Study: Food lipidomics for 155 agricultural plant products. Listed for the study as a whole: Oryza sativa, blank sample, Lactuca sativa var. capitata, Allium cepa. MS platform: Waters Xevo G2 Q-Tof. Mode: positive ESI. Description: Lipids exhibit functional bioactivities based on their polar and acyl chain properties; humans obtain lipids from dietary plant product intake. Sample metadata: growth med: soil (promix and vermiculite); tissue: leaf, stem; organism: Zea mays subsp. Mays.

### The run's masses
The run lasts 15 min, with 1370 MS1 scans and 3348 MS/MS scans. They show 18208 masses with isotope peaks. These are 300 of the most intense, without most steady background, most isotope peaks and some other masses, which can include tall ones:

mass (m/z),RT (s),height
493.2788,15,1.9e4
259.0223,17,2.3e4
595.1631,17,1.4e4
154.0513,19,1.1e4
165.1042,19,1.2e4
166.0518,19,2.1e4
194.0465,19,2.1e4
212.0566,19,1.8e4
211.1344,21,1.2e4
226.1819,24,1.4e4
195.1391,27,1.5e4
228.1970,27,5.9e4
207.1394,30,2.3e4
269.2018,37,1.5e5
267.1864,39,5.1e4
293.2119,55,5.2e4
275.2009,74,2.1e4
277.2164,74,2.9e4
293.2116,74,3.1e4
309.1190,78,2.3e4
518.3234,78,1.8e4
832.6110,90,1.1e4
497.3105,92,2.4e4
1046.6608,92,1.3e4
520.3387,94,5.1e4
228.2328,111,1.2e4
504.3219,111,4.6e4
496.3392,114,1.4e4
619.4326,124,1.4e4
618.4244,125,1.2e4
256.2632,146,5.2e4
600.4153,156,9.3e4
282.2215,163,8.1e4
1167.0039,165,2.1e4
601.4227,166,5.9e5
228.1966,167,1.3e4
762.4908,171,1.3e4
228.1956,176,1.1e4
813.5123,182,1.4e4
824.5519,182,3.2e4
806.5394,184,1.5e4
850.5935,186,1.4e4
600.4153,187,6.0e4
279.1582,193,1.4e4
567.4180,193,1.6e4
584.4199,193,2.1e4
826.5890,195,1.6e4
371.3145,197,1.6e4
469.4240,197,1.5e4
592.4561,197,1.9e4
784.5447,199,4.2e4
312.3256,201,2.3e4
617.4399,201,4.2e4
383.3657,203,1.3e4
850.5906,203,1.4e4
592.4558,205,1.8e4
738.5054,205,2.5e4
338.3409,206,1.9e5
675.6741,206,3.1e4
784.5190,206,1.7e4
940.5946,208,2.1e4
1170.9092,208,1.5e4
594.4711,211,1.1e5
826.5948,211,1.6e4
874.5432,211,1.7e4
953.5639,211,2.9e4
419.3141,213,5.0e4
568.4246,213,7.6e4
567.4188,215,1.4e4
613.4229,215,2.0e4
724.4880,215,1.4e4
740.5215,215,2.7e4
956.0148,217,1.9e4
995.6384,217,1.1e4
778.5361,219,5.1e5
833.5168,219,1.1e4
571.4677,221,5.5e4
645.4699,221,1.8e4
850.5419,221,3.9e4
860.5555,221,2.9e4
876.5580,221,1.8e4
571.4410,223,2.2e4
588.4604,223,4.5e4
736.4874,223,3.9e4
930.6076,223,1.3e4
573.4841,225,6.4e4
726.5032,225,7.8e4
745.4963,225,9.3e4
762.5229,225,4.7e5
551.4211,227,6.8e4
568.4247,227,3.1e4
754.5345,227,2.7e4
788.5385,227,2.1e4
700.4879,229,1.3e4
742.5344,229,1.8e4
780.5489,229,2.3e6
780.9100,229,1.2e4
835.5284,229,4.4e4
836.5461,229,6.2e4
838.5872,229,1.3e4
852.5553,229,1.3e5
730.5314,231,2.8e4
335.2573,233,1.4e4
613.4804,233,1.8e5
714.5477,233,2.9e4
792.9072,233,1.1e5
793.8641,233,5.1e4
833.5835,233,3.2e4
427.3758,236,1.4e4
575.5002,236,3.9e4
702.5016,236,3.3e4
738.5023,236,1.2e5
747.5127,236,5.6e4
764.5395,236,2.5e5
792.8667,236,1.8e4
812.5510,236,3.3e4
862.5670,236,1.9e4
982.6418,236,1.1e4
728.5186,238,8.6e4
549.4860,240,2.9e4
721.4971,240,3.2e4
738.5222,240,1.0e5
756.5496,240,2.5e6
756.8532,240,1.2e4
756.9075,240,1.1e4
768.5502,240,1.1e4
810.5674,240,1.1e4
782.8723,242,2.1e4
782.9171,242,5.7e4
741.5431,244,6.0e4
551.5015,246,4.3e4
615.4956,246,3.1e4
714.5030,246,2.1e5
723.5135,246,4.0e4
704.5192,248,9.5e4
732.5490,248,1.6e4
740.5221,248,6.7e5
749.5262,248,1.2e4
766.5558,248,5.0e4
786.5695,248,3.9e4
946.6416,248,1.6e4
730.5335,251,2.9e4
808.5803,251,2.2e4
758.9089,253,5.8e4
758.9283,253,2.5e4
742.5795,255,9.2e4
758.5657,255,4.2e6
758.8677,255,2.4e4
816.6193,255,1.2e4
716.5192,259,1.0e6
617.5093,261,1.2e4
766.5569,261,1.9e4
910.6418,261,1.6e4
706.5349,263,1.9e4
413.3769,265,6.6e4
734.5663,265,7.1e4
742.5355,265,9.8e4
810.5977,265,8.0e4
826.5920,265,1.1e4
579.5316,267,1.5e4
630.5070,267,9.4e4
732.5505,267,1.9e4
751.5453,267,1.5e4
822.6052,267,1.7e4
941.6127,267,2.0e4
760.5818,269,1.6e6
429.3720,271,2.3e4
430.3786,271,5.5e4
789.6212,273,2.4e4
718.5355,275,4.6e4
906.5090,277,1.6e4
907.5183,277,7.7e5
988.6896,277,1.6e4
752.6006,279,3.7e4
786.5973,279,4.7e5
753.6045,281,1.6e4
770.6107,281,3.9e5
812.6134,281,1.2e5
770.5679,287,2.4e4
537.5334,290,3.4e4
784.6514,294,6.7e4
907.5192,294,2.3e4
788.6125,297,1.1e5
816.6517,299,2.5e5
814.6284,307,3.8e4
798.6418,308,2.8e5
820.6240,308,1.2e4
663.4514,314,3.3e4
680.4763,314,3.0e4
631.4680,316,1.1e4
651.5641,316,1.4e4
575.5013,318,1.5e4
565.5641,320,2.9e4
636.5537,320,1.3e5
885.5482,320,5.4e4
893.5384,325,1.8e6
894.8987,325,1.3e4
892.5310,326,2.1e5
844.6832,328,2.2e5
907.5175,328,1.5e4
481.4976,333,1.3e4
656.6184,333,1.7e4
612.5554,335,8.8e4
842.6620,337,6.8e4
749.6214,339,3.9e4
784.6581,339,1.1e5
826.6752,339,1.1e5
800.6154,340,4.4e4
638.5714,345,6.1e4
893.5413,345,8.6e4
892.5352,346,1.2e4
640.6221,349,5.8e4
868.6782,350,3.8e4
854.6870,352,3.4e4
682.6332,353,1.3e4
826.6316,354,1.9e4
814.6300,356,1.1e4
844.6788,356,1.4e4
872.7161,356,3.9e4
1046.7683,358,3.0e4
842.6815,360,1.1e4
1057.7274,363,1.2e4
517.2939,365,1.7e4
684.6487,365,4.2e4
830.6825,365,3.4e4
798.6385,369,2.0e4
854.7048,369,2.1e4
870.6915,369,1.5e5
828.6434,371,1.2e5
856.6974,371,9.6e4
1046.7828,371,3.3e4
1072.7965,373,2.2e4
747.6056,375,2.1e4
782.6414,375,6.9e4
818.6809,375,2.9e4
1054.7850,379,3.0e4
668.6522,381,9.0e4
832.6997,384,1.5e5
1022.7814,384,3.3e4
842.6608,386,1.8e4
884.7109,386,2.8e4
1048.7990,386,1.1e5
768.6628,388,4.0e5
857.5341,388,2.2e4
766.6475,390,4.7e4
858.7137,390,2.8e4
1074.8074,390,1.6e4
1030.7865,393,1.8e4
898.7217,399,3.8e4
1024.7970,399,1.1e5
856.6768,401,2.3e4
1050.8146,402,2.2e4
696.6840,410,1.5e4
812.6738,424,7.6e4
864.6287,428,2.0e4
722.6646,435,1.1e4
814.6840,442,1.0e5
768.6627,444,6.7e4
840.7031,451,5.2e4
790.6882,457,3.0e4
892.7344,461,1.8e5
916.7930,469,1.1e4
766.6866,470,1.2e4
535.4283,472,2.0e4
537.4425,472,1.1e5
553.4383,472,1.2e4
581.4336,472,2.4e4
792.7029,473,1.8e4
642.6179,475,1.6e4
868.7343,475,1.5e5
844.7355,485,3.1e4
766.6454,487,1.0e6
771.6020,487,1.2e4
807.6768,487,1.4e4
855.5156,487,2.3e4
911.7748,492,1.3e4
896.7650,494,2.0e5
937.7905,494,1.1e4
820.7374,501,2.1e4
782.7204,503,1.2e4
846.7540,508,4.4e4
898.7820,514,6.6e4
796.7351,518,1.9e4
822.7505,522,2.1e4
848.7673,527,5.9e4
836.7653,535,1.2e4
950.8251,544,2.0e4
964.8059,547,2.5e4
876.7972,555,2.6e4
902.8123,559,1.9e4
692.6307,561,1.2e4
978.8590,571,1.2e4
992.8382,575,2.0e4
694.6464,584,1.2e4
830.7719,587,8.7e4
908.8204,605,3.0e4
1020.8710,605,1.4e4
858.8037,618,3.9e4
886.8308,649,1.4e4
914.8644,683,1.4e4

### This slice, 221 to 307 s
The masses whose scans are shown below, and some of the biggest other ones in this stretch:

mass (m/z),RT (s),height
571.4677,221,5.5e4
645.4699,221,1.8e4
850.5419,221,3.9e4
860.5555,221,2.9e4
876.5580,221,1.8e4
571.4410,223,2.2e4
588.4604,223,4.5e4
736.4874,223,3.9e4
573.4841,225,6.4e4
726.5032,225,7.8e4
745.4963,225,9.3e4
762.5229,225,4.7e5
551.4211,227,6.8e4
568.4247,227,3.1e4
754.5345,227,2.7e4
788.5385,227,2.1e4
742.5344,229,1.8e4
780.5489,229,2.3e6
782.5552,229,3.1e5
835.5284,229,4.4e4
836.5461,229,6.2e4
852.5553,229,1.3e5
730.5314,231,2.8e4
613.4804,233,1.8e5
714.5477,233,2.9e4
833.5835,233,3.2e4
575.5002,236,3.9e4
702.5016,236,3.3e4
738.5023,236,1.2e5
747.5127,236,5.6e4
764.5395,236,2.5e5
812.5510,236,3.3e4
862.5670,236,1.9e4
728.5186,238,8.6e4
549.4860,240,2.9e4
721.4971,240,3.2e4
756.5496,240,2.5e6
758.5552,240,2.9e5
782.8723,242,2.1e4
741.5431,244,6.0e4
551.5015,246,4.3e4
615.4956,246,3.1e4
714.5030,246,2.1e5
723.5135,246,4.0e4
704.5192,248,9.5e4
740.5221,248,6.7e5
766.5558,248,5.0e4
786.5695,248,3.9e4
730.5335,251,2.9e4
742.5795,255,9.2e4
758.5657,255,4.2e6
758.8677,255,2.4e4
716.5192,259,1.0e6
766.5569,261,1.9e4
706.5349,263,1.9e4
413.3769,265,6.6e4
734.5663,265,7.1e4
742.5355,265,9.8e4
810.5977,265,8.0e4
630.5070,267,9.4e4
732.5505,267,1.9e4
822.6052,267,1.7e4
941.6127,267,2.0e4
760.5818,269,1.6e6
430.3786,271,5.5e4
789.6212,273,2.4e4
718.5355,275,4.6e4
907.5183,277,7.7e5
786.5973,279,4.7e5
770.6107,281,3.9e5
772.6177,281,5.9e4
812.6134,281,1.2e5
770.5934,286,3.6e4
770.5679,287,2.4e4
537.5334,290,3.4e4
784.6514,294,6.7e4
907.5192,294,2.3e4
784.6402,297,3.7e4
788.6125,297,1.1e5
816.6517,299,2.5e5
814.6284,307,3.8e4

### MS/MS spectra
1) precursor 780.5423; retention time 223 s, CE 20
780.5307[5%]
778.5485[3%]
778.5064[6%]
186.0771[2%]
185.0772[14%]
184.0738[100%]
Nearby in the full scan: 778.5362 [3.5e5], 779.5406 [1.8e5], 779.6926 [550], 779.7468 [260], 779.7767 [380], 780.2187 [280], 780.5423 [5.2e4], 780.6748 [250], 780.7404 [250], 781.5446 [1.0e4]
Probably PC 36:6, C44H76NO8P, as [M+H]+. What was isolated is the M+2 isotope of that ion.

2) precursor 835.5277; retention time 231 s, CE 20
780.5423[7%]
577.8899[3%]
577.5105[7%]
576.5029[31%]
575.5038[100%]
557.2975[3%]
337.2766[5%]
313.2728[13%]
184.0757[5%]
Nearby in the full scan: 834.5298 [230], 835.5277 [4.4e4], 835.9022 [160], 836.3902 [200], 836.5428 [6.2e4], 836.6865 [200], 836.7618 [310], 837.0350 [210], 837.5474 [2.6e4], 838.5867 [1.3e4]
A weak lead: PI 34:2, C43H79O13P, [M+H]+.
Peak assignments:
- 575.5038 C37H67O4+
- 313.2728 C19H37O3+

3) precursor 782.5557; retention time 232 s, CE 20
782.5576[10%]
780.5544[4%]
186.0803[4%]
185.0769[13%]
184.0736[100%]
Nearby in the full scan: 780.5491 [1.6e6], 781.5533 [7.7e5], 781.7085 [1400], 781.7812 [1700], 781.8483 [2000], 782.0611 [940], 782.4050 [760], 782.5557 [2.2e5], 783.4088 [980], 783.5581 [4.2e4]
Lipid PC 36:5 (C44H78NO8P, [M+H]+); chains and positions are not fixed. What was isolated is the M+2 isotope of that ion.

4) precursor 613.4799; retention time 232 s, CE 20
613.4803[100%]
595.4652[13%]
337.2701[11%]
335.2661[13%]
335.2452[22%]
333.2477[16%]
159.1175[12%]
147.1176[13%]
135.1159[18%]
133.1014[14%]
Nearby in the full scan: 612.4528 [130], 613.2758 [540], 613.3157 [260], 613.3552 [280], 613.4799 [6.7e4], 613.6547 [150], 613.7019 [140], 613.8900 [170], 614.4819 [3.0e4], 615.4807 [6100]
Ion formula probably C39H65O5+.

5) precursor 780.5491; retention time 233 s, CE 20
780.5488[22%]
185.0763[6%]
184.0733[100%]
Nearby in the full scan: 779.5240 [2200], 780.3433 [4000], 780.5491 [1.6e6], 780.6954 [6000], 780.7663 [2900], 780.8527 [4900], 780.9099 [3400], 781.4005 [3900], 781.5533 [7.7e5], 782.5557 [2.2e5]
Ion C44H79NO8P+, likely [M+H]+ of C44H78NO8P; structure open. This scan alone may not settle the call.
Peak assignments:
- 780.5488 precursor
- 184.0733 C5H15NO4P+

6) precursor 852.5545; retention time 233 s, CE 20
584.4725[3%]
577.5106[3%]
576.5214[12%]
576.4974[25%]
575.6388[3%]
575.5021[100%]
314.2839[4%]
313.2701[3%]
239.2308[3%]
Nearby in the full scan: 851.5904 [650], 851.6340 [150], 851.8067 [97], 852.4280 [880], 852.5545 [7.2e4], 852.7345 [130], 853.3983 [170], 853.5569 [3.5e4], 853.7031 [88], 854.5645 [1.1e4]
Comes out with scan 2, and together they fit one molecule, C43H79O13P, as [M+H]+ there and [M+NH4]+ here. So this ion is probably C43H83NO13P+.
Peak assignments:
- 576.5214 C33H70NO6+
- 576.4974 C36H66NO4+
- 575.5021 C37H67O4+

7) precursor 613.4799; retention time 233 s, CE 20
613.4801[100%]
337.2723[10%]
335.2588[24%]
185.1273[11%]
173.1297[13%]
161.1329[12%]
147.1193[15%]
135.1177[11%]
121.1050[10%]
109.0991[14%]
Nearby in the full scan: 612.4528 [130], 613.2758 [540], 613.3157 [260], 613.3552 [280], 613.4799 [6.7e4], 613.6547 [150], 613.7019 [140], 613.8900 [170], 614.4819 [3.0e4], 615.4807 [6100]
Ion C39H65O5+, likely [M+H]+ of C39H64O5; structure open.

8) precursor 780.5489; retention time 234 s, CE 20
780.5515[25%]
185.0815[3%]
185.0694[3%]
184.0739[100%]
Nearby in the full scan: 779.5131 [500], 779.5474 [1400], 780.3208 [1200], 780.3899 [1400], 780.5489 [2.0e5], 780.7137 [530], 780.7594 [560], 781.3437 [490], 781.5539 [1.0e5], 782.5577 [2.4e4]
Ion C44H79NO8P+, likely [M+H]+ of C44H78NO8P; structure open. Class: Glycerophospholipids.
Peak assignments:
- 780.5515 precursor
- 184.0739 C5H15NO4P+

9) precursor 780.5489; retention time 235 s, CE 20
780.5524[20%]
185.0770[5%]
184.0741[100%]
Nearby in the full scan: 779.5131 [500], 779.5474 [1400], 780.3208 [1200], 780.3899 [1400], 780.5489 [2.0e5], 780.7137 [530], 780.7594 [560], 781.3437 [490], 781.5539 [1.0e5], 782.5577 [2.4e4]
Ion C44H79NO8P+, likely [M+H]+ of C44H78NO8P; structure open. Class: Glycerophospholipids.
Peak assignments:
- 780.5524 precursor
- 184.0741 C5H15NO4P+

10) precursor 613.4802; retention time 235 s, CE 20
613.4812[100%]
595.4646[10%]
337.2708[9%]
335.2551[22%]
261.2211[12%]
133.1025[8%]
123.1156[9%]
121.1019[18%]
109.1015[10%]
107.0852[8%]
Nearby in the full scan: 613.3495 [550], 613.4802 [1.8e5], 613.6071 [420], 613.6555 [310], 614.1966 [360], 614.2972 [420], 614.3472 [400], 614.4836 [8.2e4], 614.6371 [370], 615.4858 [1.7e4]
Ion formula probably C39H65O5+. This scan alone may not settle the call.

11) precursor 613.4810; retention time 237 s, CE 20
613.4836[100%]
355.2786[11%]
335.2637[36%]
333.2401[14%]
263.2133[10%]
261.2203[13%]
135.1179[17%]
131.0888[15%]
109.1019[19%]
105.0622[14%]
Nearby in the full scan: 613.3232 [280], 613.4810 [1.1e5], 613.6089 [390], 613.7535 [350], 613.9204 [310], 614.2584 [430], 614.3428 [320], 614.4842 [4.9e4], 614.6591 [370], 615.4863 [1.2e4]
Ion formula probably C39H65O5+.

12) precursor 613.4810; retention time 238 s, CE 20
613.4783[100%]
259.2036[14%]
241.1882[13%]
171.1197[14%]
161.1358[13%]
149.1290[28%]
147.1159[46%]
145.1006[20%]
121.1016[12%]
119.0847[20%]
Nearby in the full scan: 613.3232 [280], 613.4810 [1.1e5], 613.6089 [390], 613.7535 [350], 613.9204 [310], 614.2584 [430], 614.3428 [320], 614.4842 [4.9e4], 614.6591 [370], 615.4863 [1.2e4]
Low-mass fragments fit 145.1006 C11H13+, 121.1016 C9H13+, 119.0847 C9H11+.

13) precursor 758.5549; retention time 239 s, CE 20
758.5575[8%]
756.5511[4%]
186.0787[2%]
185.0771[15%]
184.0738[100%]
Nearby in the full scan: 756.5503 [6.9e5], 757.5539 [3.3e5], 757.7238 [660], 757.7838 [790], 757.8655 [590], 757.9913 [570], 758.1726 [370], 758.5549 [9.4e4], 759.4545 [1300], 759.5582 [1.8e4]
Probably PC 34:3, C42H78NO8P, as [M+H]+. What was isolated is the M+2 isotope of that ion.

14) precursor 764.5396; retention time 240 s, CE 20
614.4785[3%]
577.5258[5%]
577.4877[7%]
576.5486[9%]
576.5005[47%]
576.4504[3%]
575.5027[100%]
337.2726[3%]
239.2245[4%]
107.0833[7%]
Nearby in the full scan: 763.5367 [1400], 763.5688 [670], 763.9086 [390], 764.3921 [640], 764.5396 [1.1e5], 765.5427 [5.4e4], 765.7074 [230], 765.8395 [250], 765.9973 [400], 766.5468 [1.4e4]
Ion formula probably C40H79NO10P+.
Peak assignments:
- 576.5486 C34H75NO3P+
- 576.5005 C36H66NO4+
- 575.5027 C37H67O4+

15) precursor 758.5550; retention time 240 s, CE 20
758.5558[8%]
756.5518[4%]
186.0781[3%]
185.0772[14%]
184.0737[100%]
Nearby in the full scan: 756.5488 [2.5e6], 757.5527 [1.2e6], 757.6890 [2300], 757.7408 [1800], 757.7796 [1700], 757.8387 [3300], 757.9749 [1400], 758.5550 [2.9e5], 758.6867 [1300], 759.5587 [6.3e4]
Probably PC 34:3, C42H78NO8P, as [M+H]+. What was isolated is the M+2 isotope of that ion.

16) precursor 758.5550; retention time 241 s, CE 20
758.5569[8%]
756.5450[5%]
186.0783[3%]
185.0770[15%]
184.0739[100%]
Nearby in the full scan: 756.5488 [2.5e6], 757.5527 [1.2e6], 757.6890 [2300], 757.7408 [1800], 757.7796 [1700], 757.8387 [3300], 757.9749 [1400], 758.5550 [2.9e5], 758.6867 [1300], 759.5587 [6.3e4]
Probably PC 34:3, C42H78NO8P, as [M+H]+. What was isolated is the M+2 isotope of that ion.

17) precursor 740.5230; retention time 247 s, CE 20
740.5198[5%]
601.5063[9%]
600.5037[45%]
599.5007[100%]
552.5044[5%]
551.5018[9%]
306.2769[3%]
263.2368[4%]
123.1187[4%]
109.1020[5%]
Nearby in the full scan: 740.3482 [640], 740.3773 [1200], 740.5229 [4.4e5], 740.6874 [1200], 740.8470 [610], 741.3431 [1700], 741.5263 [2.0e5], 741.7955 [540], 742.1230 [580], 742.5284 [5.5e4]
Fragments are those of a phosphatidylethanolamine. Mass fits PE 36:4, C41H74NO8P, as [M+H]+. Sum composition; the individual chains are not resolved.
Peak assignments:
- 740.5198 precursor
- 599.5007 C39H67O4+
- 551.5018 C35H67O4+
- 263.2368 C18H31O+
- 109.1020 C8H13+

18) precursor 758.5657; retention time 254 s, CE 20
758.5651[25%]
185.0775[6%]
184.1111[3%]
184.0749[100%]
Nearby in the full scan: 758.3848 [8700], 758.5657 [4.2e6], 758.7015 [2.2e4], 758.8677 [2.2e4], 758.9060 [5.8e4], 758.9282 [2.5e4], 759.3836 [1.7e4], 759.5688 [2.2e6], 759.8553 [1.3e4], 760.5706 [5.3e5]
Lipid: PC 34:2 (C42H80NO8P, [M+H]+).
Peak assignments:
- 758.5651 precursor
- 184.0749 C12H10NO+

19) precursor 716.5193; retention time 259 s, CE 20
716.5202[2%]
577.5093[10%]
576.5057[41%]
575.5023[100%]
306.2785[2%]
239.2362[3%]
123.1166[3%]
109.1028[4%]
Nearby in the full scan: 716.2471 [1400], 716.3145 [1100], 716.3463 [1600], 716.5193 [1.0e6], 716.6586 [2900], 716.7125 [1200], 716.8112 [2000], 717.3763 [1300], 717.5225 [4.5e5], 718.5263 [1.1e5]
Fragments are those of a phosphatidylethanolamine. Mass fits PE 34:2, C39H74NO8P, as [M+H]+. Only the total of carbons and double bonds is known.
Peak assignments:
- 716.5202 precursor
- 575.5023 C37H67O4+

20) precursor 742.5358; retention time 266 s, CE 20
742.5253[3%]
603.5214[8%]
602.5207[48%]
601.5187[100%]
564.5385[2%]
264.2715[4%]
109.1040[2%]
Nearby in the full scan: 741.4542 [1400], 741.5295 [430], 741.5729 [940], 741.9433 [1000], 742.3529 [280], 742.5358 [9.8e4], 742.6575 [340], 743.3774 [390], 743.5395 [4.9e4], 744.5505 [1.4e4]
phosphatidylethanolamine; PE 36:3; C41H76NO8P; [M+H]+. Only the total of carbons and double bonds is known.
Peak assignments:
- 601.5187 C39H69O4+

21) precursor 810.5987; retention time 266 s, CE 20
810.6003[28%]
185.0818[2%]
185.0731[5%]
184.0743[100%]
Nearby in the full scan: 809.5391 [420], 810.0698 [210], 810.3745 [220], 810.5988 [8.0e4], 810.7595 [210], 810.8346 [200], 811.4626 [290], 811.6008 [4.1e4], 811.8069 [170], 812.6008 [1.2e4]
PC 38:4, C46H84NO8P, [M+H]+; phosphatidylcholine by its class-specific fragments.
Peak assignments:
- 810.6003 precursor
- 184.0743 C5H15NO4P+

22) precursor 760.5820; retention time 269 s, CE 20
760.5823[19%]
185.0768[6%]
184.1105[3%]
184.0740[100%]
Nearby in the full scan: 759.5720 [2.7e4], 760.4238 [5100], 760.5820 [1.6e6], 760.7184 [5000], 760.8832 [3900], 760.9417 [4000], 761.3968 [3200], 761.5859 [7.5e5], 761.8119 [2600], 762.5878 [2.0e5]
Ion C42H83NO8P+, likely [M+H]+ of C42H82NO8P; structure open.
Peak assignments:
- 760.5823 precursor
- 184.0740 C5H15NO4P+

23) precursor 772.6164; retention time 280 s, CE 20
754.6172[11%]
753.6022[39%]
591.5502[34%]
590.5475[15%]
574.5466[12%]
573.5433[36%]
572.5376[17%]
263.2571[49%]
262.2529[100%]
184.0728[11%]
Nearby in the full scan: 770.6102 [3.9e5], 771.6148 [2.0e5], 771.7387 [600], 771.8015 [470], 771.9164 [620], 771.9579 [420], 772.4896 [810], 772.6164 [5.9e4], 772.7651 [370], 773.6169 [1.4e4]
Probably HexCer 38:2;O3, C44H83NO9, as [M+H]+. What was isolated is the M+2 isotope of that ion.

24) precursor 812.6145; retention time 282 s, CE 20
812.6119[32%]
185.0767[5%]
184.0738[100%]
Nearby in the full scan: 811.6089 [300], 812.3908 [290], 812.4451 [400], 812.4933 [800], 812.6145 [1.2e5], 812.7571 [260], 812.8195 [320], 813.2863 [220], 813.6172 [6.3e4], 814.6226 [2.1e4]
Ion C46H87NO8P+, likely [M+H]+ of C46H86NO8P; structure open. Class: Glycerophospholipids.
Peak assignments:
- 812.6119 precursor
- 184.0738 C5H15NO4P+

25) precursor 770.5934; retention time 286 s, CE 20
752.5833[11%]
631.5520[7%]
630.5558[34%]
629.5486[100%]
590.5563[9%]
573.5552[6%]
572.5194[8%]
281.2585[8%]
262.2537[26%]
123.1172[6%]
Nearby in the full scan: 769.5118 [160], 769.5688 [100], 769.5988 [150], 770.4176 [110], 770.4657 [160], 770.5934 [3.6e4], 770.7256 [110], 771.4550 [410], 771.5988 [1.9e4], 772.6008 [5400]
Neutral losses: H2O to 752.5833. Low-mass fragments fit 123.1172 C9H15+.

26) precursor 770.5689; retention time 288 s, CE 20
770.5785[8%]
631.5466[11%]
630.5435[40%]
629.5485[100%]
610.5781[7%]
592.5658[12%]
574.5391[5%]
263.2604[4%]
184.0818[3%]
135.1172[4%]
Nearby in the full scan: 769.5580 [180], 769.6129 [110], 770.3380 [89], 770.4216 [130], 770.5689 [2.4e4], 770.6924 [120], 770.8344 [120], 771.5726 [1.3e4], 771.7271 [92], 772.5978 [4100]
Fragments are those of a phosphatidylethanolamine. Mass fits PE 38:3, C43H80NO8P, as [M+H]+.
Peak assignments:
- 770.5785 precursor
- 630.5435 C40H72NO4+
- 629.5485 C41H73O4+
- 610.5781 C38H76NO4+
- 592.5658 C38H74NO3+
- 574.5391 C34H72NO5+

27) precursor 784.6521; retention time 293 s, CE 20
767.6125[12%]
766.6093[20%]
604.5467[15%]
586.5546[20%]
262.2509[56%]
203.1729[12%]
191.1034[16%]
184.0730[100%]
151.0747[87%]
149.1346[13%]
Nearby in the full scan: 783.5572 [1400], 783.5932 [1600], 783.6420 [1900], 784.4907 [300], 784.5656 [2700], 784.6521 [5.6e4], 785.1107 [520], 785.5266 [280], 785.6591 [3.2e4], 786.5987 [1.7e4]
No annotation.

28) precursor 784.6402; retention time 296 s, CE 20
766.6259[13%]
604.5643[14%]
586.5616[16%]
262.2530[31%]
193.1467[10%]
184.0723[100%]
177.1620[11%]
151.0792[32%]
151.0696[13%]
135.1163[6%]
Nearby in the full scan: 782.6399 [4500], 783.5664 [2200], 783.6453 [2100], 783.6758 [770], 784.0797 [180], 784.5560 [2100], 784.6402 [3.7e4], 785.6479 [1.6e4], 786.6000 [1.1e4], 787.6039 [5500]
Low-mass fragments fit 135.1163 C10H15+.

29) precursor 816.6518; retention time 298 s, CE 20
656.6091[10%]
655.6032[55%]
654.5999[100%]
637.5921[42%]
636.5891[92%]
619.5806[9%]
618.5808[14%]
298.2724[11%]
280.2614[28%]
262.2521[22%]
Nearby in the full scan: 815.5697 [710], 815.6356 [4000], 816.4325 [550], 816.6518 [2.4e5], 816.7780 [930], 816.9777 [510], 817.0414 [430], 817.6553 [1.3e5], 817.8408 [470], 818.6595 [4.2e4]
A weak lead: HexCer 40:1;O4, C46H89NO10, [M+H]+.
Peak assignments:
- 655.6032 C44H79O3+
- 654.5999 C40H80NO5+
- 636.5891 C40H78NO4+
- 619.5806 C44H75O+
- 618.5808 C40H76NO3+
- 298.2724 C18H36NO2+
- 262.2521 C18H32N+

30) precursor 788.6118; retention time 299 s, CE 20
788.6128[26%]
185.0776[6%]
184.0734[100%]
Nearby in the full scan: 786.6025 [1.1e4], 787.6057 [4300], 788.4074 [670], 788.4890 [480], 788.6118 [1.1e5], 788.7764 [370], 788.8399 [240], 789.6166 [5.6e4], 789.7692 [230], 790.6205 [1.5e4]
Ion C44H87NO8P+, likely [M+H]+ of C44H86NO8P; structure open.
Peak assignments:
- 788.6128 precursor
- 184.0734 C5H15NO4P+

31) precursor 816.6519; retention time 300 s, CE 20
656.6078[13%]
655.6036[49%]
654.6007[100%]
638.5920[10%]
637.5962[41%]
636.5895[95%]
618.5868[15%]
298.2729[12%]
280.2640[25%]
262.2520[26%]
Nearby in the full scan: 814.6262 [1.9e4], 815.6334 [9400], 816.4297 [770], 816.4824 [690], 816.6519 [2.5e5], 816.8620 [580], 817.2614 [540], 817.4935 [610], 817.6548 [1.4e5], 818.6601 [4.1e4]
A weak lead: HexCer 40:1;O4, C46H89NO10, [M+H]+.
Peak assignments:
- 654.6007 C40H80NO5+
- 636.5895 C40H78NO4+
- 298.2729 C18H36NO2+
- 280.2640 C18H34NO+
- 262.2520 C18H32N+

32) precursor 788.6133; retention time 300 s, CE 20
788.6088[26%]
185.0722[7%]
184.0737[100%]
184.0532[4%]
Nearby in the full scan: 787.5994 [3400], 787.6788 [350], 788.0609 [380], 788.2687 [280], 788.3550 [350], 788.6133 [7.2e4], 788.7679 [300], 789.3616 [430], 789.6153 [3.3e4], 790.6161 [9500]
Ion C44H87NO8P+, likely [M+H]+ of C44H86NO8P; structure open.
Peak assignments:
- 788.6088 precursor
- 184.0737 C5H15NO4P+

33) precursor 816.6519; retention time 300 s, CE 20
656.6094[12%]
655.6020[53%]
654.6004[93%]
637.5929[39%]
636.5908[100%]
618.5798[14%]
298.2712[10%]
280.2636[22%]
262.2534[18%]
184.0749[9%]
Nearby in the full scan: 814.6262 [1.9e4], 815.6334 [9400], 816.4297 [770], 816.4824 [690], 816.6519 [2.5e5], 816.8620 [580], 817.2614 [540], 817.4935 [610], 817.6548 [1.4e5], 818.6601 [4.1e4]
A weak lead: HexCer 40:1;O4, C46H89NO10, [M+H]+.
Peak assignments:
- 656.6094 C44H80O3+•
- 655.6020 C44H79O3+
- 654.6004 C40H80NO5+
- 636.5908 C40H78NO4+
- 618.5798 C40H76NO3+
- 280.2636 C18H34NO+
- 262.2534 C18H32N+
- 184.0749 C12H10NO+

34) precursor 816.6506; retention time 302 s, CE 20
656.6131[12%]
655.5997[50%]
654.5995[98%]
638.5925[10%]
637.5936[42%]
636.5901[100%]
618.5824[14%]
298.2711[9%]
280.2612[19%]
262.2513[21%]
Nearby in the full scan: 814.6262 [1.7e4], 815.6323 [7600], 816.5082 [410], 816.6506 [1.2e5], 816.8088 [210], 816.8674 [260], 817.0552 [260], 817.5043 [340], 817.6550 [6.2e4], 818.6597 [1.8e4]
A weak lead: HexCer 40:1;O4, C46H89NO10, [M+H]+.
Peak assignments:
- 656.6131 C44H80O3+•
- 655.5997 C44H79O3+
- 654.5995 C40H80NO5+
- 636.5901 C40H78NO4+
- 618.5824 C40H76NO3+

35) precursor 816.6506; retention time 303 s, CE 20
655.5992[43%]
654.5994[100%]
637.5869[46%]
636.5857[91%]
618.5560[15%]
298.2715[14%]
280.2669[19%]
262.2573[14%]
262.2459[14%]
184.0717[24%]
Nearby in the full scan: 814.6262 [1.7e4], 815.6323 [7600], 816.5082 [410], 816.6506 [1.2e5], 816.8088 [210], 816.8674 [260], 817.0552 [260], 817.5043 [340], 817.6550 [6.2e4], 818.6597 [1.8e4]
Probably HexCer 40:1;O4, C46H89NO10, as [M+H]+. This scan alone may not settle the call.
Peak assignments:
- 655.5992 C44H79O3+
- 654.5994 C40H80NO5+
- 636.5857 C44H76O2+•
- 618.5560 C40H74O4+•

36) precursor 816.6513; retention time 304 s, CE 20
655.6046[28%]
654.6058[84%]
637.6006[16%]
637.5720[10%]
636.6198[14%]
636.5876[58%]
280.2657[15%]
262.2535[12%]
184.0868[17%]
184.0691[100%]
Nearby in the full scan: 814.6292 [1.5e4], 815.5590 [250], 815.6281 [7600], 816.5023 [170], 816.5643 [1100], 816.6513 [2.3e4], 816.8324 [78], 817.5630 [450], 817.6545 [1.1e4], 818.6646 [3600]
Ion formula probably C46H90NO10+. This scan alone may not settle the call.
Peak assignments:
- 655.6046 C44H79O3+
- 654.6058 C40H80NO5+
- 636.6198 C45H80O+•
- 636.5876 C44H76O2+•
- 262.2535 C18H32N+

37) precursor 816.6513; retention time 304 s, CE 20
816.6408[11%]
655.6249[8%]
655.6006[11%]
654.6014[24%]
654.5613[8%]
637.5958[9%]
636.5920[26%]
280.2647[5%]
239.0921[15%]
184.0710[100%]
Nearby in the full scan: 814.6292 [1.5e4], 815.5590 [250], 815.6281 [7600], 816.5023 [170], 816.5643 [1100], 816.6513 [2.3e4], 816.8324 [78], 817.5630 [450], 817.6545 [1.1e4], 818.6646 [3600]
Neutral losses: C6H10O5 to 654.6014, C6H12O6 to 636.5920.

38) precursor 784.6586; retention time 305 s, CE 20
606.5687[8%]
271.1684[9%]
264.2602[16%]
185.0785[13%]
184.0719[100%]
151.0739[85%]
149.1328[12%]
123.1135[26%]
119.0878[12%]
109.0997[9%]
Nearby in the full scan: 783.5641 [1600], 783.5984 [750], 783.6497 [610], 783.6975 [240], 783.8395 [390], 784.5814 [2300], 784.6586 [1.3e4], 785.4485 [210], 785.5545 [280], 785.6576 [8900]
Low-mass fragments fit 149.1328 C11H17+.

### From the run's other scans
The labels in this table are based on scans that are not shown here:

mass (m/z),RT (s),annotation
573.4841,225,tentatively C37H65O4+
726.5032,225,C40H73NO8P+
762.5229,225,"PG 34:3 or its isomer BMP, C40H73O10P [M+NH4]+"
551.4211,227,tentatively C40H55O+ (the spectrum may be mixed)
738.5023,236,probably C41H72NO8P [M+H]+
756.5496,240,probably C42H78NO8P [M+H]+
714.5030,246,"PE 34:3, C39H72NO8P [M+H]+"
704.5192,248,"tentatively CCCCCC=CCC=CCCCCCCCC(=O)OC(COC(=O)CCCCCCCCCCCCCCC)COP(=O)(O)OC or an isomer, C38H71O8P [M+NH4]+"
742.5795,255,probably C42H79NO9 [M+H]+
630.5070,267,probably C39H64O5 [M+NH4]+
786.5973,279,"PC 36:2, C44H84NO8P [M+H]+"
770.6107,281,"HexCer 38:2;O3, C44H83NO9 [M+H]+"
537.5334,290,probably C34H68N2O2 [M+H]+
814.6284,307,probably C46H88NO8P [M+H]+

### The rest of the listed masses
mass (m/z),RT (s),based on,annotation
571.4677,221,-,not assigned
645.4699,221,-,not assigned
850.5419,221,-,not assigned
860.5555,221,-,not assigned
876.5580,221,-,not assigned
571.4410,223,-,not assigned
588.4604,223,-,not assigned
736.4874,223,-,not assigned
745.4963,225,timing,probably [M+H]+ of the molecule that gives 762.5229 (PG 34:3 or its isomer BMP)
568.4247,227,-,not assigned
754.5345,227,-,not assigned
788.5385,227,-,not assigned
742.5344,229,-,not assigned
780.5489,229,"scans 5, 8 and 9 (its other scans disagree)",probably C44H78NO8P [M+H]+
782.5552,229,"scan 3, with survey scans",probably an isotope peak of 780.5489
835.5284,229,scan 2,"tentatively PI 34:2, C43H79O13P [M+H]+"
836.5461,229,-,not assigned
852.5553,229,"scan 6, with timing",probably [M+NH4]+ of the molecule that gives 835.5284 (tentatively PI 34:2)
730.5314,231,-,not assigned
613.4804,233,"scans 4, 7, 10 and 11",probably C39H64O5 [M+H]+
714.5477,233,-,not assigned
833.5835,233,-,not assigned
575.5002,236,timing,probably an in-source fragment of the molecule that gives 764.5395 (tentatively C40H79NO10P+)
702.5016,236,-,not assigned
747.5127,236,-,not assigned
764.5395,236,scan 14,tentatively C40H79NO10P+
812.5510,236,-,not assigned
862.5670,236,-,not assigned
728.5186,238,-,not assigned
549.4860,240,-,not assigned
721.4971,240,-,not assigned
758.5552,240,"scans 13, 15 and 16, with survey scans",probably an isotope peak of 756.5496
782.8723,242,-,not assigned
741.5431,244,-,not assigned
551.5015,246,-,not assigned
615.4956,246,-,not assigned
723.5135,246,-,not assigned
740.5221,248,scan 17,"PE 36:4, C41H74NO8P [M+H]+"
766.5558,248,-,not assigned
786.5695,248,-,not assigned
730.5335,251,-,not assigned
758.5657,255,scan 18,"PC 34:2, C42H80NO8P [M+H]+"
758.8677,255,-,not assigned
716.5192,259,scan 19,"PE 34:2, C39H74NO8P [M+H]+"
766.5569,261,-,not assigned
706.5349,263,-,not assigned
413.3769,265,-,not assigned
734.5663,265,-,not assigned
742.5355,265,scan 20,"PE 36:3, C41H76NO8P [M+H]+"
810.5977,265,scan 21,"PC 38:4, C46H84NO8P [M+H]+"
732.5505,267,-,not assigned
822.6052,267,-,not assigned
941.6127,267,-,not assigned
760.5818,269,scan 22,probably C42H82NO8P [M+H]+
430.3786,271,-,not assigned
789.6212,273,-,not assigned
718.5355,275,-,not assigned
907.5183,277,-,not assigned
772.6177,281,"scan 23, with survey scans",probably an isotope peak of 770.6107
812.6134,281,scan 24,probably C46H86NO8P [M+H]+
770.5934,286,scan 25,not assigned
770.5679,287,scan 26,"PE 38:3, C43H80NO8P [M+H]+"
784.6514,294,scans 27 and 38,not assigned
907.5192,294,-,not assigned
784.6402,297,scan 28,not assigned
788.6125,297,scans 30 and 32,probably C44H86NO8P [M+H]+
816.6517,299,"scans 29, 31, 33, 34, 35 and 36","likely HexCer 40:1;O4, C46H89NO10 [M+H]+"

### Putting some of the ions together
- At 225 s, 2 masses probably come from one molecule, PG 34:3 or its isomer BMP (C40H73O10P): 762.5229 [M+NH4]+ and 745.4963 [M+H]+.
- At 229 s, 2 masses probably come from one molecule, tentatively PI 34:2 (C43H79O13P): 835.5284 [M+H]+ and 852.5553 [M+NH4]+.